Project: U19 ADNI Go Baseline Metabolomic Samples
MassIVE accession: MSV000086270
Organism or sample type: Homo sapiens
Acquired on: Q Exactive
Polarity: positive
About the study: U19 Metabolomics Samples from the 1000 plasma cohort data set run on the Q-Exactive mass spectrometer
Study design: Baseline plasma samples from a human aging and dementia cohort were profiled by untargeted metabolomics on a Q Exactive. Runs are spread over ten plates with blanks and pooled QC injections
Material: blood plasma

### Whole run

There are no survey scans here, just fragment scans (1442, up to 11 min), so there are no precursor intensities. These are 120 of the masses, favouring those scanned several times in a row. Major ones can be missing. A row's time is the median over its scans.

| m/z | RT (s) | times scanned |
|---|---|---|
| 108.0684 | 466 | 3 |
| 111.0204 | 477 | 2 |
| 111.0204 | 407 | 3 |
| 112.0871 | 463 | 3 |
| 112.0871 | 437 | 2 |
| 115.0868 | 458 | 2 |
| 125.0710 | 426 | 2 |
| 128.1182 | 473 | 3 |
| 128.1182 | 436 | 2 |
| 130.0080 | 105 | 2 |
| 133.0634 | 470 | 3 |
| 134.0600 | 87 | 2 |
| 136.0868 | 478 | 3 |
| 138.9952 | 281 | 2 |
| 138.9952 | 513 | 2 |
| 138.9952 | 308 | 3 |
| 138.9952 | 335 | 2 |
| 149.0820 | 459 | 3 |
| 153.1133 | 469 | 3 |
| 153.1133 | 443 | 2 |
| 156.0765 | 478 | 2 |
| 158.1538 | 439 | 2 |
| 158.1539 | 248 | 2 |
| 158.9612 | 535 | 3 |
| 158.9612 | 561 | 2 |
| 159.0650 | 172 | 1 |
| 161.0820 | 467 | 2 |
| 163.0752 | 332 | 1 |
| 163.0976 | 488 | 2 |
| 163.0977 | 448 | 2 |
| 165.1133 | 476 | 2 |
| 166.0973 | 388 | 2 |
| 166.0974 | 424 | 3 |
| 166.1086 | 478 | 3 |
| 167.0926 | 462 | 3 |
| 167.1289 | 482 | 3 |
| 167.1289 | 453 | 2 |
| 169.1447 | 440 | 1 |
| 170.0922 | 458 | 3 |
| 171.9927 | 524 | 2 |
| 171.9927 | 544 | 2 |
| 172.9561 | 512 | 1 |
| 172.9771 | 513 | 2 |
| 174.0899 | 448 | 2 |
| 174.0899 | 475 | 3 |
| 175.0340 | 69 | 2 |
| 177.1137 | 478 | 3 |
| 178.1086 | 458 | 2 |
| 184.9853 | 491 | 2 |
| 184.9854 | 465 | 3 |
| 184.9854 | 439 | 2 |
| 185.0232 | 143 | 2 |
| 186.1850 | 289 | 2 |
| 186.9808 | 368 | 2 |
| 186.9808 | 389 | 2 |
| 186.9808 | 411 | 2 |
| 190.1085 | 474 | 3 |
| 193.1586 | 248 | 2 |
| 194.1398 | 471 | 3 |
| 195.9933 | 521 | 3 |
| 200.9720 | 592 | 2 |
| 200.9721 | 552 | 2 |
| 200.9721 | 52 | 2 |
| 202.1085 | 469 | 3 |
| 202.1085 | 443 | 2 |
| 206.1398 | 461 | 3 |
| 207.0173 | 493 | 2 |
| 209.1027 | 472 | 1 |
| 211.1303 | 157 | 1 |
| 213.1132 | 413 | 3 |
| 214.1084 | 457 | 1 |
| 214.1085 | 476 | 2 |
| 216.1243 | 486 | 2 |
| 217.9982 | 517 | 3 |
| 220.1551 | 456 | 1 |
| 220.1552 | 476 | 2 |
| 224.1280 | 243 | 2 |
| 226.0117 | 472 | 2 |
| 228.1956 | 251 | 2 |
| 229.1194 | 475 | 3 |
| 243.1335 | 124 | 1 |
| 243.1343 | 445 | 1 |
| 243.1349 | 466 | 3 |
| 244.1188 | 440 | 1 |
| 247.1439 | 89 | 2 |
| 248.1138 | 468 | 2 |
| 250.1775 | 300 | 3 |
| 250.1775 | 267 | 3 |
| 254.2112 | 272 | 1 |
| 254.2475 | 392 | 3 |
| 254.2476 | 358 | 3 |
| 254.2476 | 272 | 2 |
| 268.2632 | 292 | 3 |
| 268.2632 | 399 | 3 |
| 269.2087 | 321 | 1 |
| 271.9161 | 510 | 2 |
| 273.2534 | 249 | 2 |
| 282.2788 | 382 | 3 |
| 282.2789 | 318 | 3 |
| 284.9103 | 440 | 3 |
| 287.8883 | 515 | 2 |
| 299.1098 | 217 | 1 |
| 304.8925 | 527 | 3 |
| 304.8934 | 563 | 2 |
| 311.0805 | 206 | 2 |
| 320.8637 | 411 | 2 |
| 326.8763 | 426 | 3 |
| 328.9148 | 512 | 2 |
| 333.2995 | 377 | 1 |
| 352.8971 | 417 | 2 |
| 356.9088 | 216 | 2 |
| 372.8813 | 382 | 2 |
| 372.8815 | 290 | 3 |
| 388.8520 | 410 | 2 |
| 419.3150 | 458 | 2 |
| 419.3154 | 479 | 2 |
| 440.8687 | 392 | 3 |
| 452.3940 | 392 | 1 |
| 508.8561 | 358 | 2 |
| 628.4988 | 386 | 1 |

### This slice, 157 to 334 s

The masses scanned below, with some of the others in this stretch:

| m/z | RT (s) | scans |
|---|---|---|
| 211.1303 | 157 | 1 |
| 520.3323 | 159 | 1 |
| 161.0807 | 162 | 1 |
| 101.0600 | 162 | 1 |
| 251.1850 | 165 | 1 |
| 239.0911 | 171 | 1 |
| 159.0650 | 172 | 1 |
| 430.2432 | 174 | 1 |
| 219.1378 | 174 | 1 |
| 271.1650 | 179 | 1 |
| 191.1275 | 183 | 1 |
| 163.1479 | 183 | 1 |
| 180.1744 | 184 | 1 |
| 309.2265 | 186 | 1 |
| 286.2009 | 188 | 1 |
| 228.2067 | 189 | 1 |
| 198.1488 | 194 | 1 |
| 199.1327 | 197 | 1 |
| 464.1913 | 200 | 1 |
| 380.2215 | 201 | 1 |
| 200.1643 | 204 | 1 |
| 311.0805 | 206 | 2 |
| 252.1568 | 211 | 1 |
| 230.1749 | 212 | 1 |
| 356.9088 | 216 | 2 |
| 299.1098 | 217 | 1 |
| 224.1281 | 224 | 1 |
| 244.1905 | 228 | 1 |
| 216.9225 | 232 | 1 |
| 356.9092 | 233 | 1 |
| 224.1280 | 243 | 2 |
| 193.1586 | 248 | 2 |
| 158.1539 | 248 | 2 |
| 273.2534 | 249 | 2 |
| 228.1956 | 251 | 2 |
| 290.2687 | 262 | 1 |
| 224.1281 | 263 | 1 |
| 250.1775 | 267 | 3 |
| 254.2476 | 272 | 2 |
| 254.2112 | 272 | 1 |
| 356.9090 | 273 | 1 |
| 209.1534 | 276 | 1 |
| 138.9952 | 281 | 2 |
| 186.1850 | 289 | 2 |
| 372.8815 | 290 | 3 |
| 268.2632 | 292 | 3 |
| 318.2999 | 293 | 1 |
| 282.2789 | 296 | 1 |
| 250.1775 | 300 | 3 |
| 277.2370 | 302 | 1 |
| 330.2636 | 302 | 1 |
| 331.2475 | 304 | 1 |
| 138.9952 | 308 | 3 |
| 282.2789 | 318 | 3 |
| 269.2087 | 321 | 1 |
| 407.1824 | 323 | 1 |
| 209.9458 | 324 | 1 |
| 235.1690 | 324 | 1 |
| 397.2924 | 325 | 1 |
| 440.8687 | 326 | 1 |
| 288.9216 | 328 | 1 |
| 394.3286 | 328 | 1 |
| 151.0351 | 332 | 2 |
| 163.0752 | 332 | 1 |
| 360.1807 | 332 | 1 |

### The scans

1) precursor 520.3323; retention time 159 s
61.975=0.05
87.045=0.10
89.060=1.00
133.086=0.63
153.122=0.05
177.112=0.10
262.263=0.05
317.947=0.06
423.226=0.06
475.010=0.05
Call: undecaethylene glycol, OCCOCCOCCOCCOCCOCCOCCOCCOCCOCCOCCO; C22H46O12, [M+NH4]+. No standard was run. Class: Organooxygen compounds.
Annotated peaks:
- 87.045 = C4H7O2+
- 89.060 = C4H9O2+ (*CCOCCO)
- 133.086 = C6H13O3+ (*CCOCCOCCO)
- 177.112 = C8H17O4+ (*CCOCCOCCOCCO)
Ranked candidates for C22H46O12 [M+NH4]+:
- 94% undecaethylene glycol, OCCOCCOCCOCCOCCOCCOCCOCCOCCOCCOCCO
- 6% something else

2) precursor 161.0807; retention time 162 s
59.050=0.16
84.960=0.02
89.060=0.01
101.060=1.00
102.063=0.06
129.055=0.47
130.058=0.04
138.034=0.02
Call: Likely formula C7H12O4 ([M+H]+, ion C7H13O4+).
Annotated peaks:
- 59.050 = C3H7O+
- 101.060 = C5H9O2+ loss of C2H4O2
- 129.055 = C6H9O3+ loss of CH4O
Ranked candidates for C7H12O4 [M+H]+:
- 37% Dimethyl glutarate, COC(=O)CCCC(=O)OC
- 4% Methyl hexanedioate, COC(=O)CCCCC(=O)O
- 3% dimethyl 2-methylbutanedioate, COC(=O)CC(C)C(=O)OC
- 56% something else

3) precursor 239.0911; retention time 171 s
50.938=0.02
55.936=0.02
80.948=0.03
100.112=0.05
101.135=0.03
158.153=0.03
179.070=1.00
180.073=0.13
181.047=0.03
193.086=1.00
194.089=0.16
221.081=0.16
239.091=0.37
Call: Likely formula C12H14O5 ([M+H]+, ion C12H15O5+).
Annotated peaks:
- 179.070 = C10H11O3+ loss of C2H4O2
- 193.086 = C11H13O3+ loss of CH2O2
- 221.081 = C12H13O4+ loss of H2O
- 239.091 = C12H15O5+ (precursor)
Ranked candidates for C12H14O5 [M+H]+:
- 20% 3-carboxy-4-methyl-5-propylene-2-furanpropanoic acid, CC=Cc1oc(CCC(=O)O)c(C(=O)O)c1C
- 14% 3,4-dimethyl-5-carboxyethyl-2-furanacrylic acid, Cc1c(C=CC(=O)O)oc(CCC(=O)O)c1C
- 4% CC1=CC(=O)C(CC(=O)O)(CC(=O)O)C(C)=C1
- 3% CC1=CC=C(C)C(CC(=O)O)(CC(=O)O)C1=O
- 59% something else

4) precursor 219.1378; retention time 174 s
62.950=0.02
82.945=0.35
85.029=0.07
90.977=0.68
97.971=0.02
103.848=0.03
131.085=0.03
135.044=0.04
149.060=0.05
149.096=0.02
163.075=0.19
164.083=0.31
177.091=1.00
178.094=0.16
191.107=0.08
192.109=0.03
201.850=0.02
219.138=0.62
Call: Ion formula C14H19O2+; adduct and structure open. Possibly formed in the source.
Annotated peaks:
- 85.029 = C4H5O2+
- 149.060 = C9H9O2+ loss of C5H10
- 163.075 = C10H11O2+ loss of C4H8
- 164.083 = C10H12O2+•
- 177.091 = C11H13O2+ loss of C3H6
- 191.107 = C12H15O2+ loss of C2H4
- 219.138 = C14H19O2+ (precursor)

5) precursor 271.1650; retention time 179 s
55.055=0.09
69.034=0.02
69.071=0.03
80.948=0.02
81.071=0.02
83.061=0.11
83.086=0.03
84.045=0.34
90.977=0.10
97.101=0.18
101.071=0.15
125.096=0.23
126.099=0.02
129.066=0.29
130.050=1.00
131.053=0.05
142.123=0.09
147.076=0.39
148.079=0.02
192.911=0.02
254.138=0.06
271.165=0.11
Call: Likely formula C13H22N2O4 ([M+H]+, ion C13H23N2O4+). Class: Carboxylic acids and derivatives.
Annotated peaks:
- 55.055 = C4H7+
- 83.061 = C4H7N2+
- 84.045 = C4H6NO+
- 97.101 = C7H13+
- 101.071 = C4H9N2O+
- 125.096 = C8H13O+
- 129.066 = C5H9N2O2+
- 130.050 = C5H8NO3+
- 142.123 = C8H16NO+
- 147.076 = C5H11N2O3+
- 254.138 = C13H20NO4+ loss of NH3
- 271.165 = C13H23N2O4+ (precursor)

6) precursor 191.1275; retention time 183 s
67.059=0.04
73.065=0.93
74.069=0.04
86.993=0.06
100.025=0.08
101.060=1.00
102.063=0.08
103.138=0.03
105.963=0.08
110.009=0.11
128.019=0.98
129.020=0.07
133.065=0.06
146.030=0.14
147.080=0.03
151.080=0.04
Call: Likely formula C9H18O4 ([M+H]+, ion C9H19O4+).
Annotated peaks:
- 73.065 = C4H9O+
- 101.060 = C5H9O2+ loss of C4H10O2
Ranked candidates for C9H18O4 [M+H]+:
- 35% 1-(1-methoxypropan-2-yloxy)propan-2-yl acetate, COCC(C)OCC(C)OC(C)=O
- 65% something else

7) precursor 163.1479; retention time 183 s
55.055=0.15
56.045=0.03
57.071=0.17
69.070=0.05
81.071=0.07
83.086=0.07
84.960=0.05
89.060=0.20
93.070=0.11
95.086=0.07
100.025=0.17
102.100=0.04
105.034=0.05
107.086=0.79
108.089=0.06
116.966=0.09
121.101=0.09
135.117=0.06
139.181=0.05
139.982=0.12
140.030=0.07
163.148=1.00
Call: Ion formula C12H19+; adduct and structure open.
Annotated peaks:
- 55.055 = C4H7+
- 57.071 = C4H9+
- 69.070 = C5H9+ loss of C7H10
- 81.071 = C6H9+ loss of C6H10
- 83.086 = C6H11+ loss of C6H8
- 93.070 = C7H9+ loss of C5H10
- 95.086 = C7H11+ loss of C5H8
- 107.086 = C8H11+ loss of C4H8
- 121.101 = C9H13+ loss of C3H6
- 135.117 = C10H15+ loss of C2H4
- 163.148 = C12H19+ (precursor)

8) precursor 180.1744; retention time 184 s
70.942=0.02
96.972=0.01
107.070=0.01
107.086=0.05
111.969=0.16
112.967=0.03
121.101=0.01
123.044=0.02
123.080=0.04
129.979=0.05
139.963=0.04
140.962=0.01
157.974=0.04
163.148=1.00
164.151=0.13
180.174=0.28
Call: Ion formula C12H22N+; adduct and structure open. Class: Organonitrogen compounds.
Annotated peaks:
- 107.086 = C8H11+ loss of C4H11N
- 163.148 = C12H19+ loss of NH3
- 180.174 = C12H22N+ (precursor)

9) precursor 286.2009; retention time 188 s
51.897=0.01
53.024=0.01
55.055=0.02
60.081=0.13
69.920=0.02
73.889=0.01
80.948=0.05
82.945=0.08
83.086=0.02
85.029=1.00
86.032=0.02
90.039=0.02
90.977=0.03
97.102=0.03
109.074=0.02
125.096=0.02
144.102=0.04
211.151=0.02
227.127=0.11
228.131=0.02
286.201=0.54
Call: Level 3: CAR 8:1 | C15H27NO4 | [M+H]+.
Annotated peaks:
- 60.081 = C3H10N+
- 85.029 = C4H5O2+
- 227.127 = C12H19O4+ loss of C3H9N
- 286.201 = C15H28NO4+ (precursor)

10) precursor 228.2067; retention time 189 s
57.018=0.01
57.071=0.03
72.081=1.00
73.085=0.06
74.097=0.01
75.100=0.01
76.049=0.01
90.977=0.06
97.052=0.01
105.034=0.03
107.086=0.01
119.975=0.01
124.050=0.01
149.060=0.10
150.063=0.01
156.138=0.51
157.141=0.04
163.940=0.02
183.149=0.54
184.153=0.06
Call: Ion formula C12H26N3O+; adduct and structure open.
Annotated peaks:
- 72.081 = C4H10N+
- 156.138 = C9H18NO+ loss of C3H8N2
- 183.149 = C10H19N2O+ loss of C2H7N

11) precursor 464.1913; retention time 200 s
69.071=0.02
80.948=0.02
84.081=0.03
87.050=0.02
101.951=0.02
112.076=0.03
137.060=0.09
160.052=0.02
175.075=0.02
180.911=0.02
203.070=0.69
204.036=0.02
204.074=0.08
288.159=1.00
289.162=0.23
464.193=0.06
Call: Likely formula C23H29NO9 ([M+H]+, ion C23H30NO9+). Class: Organooxygen compounds.
Annotated peaks:
- 137.060 = C8H9O2+
- 203.070 = C12H11O3+
- 288.159 = C17H22NO3+
- 464.193 = C23H30NO9+ (precursor)
Ranked candidates for C23H29NO9 [M+H]+:
- 21% COc1cc(C=CC=CC(=O)N2CCCCC2)ccc1OC1OC(C(=O)O)C(O)C(O)C1O (in silico)
- 3% COc1ccc(C=CC=CC(=O)N2CCCCC2)cc1OC1OC(C(=O)O)C(O)C(O)C1O (in silico)
- 76% something else

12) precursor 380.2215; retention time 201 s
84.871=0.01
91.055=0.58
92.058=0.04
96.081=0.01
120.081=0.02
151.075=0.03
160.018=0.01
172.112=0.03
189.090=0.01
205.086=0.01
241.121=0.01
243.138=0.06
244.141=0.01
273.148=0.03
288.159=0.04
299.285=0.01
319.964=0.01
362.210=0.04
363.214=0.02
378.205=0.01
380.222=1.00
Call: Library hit: donepezil; C24H29NO3; [M+H]+; COc1cc2c(cc1OC)C(=O)C(CC1CCN(Cc3ccccc3)CC1)C2.
Annotated peaks:
- 91.055 = C7H7+ benzyl/tropylium
- 96.081 = C6H10N+
- 120.081 = C8H10N+
- 151.075 = C9H11O2+
- 172.112 = C12H14N+
- 189.090 = C12H13O2+
- 243.138 = C16H19O2+
- 273.148 = C17H21O3+
- 288.159 = C17H22NO3+ (*N1CCC(CC2Cc3cc(OC)c(OC)cc3C2=O)CC1)
- 380.222 = C24H30NO3+ (precursor)

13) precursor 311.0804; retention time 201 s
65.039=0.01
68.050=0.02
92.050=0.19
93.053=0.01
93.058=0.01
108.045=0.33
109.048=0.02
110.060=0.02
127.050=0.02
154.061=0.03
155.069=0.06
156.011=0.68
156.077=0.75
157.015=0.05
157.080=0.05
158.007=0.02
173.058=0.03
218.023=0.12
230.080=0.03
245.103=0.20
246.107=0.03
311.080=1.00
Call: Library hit: Sulfadimethoxine; C12H14N4O4S; [M+H]+; COc1cc(NS(=O)(=O)c2ccc(N)cc2)nc(OC)n1. The spectrum does not separate it from Sulfadoxine (COc1ncnc(NS(=O)(=O)c2ccc(N)cc2)c1OC). Belongs to Benzenoids > Benzene and substituted derivatives.
Annotated peaks:
- 65.039 = C5H5+
- 92.050 = C6H6N+
- 108.045 = C6H6NO+
- 110.060 = C6H8NO+
- 127.050 = C5H7N2O2+
- 154.061 = C6H8N3O2+
- 156.011 = C6H6NO2S+
- 156.077 = C6H10N3O2+
- 218.023 = C6H8N3O4S+ loss of C6H7N
- 245.103 = C12H13N4O2+ loss of H2O2S
- 311.080 = C12H15N4O4S+ (precursor)

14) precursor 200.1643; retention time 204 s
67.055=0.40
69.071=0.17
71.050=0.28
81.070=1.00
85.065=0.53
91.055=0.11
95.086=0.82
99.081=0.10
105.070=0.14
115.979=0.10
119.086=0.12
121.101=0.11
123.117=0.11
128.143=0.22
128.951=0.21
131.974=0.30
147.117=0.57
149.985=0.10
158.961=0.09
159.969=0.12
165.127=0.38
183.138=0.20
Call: Ion formula C11H22NO2+; adduct and structure open.
Annotated peaks:
- 67.055 = C5H7+
- 69.071 = C5H9+
- 71.050 = C4H7O+
- 81.070 = C6H9+
- 85.065 = C5H9O+
- 91.055 = C7H7+
- 95.086 = C7H11+
- 99.081 = C6H11O+
- 105.070 = C8H9+
- 119.086 = C9H11+
- 121.101 = C9H13+
- 123.117 = C9H15+ loss of C2H7NO2
- 147.117 = C11H15+ loss of 2 H2O + NH3
- 165.127 = C11H17O+ loss of H2O + NH3
- 183.138 = C11H19O2+ loss of NH3

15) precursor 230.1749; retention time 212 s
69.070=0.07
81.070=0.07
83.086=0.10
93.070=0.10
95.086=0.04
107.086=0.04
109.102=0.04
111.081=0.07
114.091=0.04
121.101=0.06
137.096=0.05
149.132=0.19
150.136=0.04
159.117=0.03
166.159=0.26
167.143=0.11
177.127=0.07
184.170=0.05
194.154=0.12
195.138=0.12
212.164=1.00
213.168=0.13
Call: Likely formula C12H23NO3 ([M+H]+, ion C12H24NO3+). Class: Fatty Acyls.
Annotated peaks:
- 69.070 = C5H9+
- 81.070 = C6H9+
- 83.086 = C6H11+
- 93.070 = C7H9+
- 95.086 = C7H11+
- 111.081 = C7H11O+
- 121.101 = C9H13+
- 137.096 = C9H13O+
- 149.132 = C11H17+
- 166.159 = C11H20N+ loss of CH2O2 + H2O
- 167.143 = C11H19O+ loss of CH5NO2
- 177.127 = C12H17O+ loss of 2 H2O + NH3
- 184.170 = C11H22NO+ loss of CH2O2
- 194.154 = C12H20NO+ loss of 2 H2O
- 195.138 = C12H19O2+ loss of H2O + NH3
- 212.164 = C12H22NO2+ loss of H2O
Ranked candidates for C12H23NO3 [M+H]+:
- 21% 12-amino-12-oxododecanoic acid, NC(=O)CCCCCCCCCCC(=O)O (in silico)
- 79% something else

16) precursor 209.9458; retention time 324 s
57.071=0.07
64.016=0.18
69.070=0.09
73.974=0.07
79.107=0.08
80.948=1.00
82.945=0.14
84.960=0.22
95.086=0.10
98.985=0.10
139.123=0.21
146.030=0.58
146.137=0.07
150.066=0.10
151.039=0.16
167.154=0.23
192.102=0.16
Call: Unassigned.

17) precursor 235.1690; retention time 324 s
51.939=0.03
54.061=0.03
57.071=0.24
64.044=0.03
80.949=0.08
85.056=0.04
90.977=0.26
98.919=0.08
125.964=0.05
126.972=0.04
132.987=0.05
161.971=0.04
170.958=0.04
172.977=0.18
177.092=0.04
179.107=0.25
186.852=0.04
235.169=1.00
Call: Likely 3,5-Ditert-butyl-4-hydroxybenzaldehyde, CC(C)(C)c1cc(C=O)cc(C(C)(C)C)c1O (C15H22O2, [M+H]+).

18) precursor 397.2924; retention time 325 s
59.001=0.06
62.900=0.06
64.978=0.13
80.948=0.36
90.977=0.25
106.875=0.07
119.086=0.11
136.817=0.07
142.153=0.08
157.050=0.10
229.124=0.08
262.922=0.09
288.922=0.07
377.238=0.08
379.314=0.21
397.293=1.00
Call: Small ions: 157.050 C7H9O4+, 119.086 C9H11+.

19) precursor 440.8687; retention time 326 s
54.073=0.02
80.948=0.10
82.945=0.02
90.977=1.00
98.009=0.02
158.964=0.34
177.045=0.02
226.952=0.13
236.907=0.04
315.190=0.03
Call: Likely inorganic or metal-containing ion.

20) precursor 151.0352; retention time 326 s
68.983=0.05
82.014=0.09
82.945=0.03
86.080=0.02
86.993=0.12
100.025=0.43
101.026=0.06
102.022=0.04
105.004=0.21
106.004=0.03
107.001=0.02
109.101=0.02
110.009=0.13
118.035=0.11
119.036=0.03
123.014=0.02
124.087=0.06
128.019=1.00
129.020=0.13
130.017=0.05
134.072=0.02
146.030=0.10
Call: Probably not a sample metabolite as such: magnesium adduct ion, MgC5H7N2O2+.

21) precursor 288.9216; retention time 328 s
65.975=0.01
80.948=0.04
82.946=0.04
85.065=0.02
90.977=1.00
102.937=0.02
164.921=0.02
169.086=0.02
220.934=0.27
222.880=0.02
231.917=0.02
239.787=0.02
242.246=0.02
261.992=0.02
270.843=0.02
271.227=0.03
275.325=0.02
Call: Likely inorganic or metal-containing ion.

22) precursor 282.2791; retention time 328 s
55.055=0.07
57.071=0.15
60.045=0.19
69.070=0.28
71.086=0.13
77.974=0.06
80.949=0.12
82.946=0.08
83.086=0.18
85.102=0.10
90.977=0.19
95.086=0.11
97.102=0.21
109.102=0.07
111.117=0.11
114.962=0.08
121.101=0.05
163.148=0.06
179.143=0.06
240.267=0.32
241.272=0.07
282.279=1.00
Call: Ion formula C18H36NO+; adduct and structure open. A better scan would help confirm this.
Annotated peaks:
- 55.055 = C4H7+
- 57.071 = C4H9+
- 60.045 = C2H6NO+
- 69.070 = C5H9+
- 71.086 = C5H11+
- 83.086 = C6H11+
- 85.102 = C6H13+
- 95.086 = C7H11+
- 97.102 = C7H13+
- 109.102 = C8H13+
- 111.117 = C8H15+
- 121.101 = C9H13+
- 282.279 = C18H36NO+ (precursor)
Ranked candidates for C18H35NO [M+H]+:
- 9% N-hexadec-1-enylacetamide, CCCCCCCCCCCCCCC=CNC(C)=O
- 6% 4-pentadecylazetidin-2-one, CCCCCCCCCCCCCCCC1CC(=O)N1
- 3% N-ethenylhexadecanamide, C=CNC(=O)CCCCCCCCCCCCCCC
- 82% something else

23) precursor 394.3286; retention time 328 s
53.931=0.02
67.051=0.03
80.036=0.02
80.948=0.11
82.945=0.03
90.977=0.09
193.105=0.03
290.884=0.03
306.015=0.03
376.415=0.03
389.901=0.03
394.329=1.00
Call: Ion formula C22H45NNaO3+; adduct and structure open. Another ion of the same compound would help confirm this.

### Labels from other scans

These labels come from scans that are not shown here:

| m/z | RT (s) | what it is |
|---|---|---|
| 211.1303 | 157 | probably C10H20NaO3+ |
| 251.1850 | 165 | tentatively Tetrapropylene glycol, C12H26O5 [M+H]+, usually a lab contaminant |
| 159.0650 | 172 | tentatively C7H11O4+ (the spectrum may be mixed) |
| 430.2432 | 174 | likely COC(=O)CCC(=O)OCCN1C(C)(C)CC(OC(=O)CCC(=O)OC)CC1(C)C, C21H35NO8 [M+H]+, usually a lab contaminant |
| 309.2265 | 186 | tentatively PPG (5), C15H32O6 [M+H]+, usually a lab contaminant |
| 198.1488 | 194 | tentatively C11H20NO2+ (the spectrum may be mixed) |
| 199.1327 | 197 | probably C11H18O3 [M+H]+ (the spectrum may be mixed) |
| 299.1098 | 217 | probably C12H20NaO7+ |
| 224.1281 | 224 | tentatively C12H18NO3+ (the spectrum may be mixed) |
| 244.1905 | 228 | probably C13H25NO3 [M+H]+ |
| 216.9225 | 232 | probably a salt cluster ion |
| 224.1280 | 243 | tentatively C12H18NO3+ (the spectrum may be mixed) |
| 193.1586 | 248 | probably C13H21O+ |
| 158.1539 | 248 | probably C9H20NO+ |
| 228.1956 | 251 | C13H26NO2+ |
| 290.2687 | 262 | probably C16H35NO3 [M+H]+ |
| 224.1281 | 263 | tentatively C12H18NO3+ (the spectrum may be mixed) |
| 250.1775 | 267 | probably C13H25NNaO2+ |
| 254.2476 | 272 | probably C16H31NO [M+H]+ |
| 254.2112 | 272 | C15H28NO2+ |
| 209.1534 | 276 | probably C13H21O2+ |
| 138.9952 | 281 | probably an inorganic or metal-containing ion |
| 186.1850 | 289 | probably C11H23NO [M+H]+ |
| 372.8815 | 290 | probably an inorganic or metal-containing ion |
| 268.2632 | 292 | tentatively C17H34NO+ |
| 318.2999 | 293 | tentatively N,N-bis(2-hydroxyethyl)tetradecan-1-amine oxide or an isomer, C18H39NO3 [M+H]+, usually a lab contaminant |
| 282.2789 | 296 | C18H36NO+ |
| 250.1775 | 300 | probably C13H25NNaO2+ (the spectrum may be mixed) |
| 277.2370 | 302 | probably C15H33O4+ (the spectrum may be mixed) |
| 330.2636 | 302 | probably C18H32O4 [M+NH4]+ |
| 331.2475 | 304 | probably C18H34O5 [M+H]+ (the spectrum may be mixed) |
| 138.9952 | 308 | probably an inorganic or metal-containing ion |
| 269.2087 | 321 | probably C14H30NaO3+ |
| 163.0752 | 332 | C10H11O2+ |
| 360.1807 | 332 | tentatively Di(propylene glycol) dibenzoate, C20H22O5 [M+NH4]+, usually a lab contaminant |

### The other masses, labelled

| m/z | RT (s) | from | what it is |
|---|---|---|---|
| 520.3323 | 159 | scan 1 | undecaethylene glycol, C22H46O12 [M+NH4]+, usually a lab contaminant |
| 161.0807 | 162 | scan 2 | probably C7H12O4 [M+H]+ |
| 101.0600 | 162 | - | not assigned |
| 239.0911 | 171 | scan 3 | probably C12H14O5 [M+H]+ |
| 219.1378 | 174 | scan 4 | C14H19O2+ |
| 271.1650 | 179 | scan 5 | probably C13H22N2O4 [M+H]+ |
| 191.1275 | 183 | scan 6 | probably C9H18O4 [M+H]+ |
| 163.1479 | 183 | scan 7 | C12H19+ |
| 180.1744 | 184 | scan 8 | C12H22N+ |
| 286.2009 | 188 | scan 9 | CAR 8:1, C15H27NO4 [M+H]+ |
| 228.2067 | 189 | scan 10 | C12H26N3O+ |
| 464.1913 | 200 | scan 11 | probably C23H29NO9 [M+H]+ |
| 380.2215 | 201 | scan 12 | putatively donepezil, C24H29NO3 [M+H]+ |
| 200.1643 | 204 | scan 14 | C11H22NO2+ |
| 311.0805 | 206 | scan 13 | putatively Sulfadimethoxine or an isomer, C12H14N4O4S [M+H]+, often an added standard |
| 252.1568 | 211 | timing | probably [M+Na]+ of the molecule that gives 230.1749 (C12H23NO3) |
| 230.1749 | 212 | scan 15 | probably C12H23NO3 [M+H]+ |
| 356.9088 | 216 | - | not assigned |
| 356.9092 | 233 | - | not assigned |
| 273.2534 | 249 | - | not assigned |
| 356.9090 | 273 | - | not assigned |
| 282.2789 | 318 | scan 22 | probably C18H36NO+ |
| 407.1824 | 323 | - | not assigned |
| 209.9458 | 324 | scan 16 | not assigned |
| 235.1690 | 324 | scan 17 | likely 3,5-Ditert-butyl-4-hydroxybenzaldehyde, C15H22O2 [M+H]+, usually a lab contaminant |
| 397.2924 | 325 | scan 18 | not assigned |
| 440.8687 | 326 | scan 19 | probably an inorganic or metal-containing ion |
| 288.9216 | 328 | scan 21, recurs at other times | probably an inorganic or metal-containing ion (perhaps background, or a peak's tail) |
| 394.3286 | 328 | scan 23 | probably C22H45NNaO3+ |
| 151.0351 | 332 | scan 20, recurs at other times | probably a magnesium adduct ion (perhaps background, or a peak's tail) |

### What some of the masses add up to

- At 212 s, 2 masses probably come from one molecule, C12H23NO3: 230.1749 [M+H]+ and 252.1568 [M+Na]+.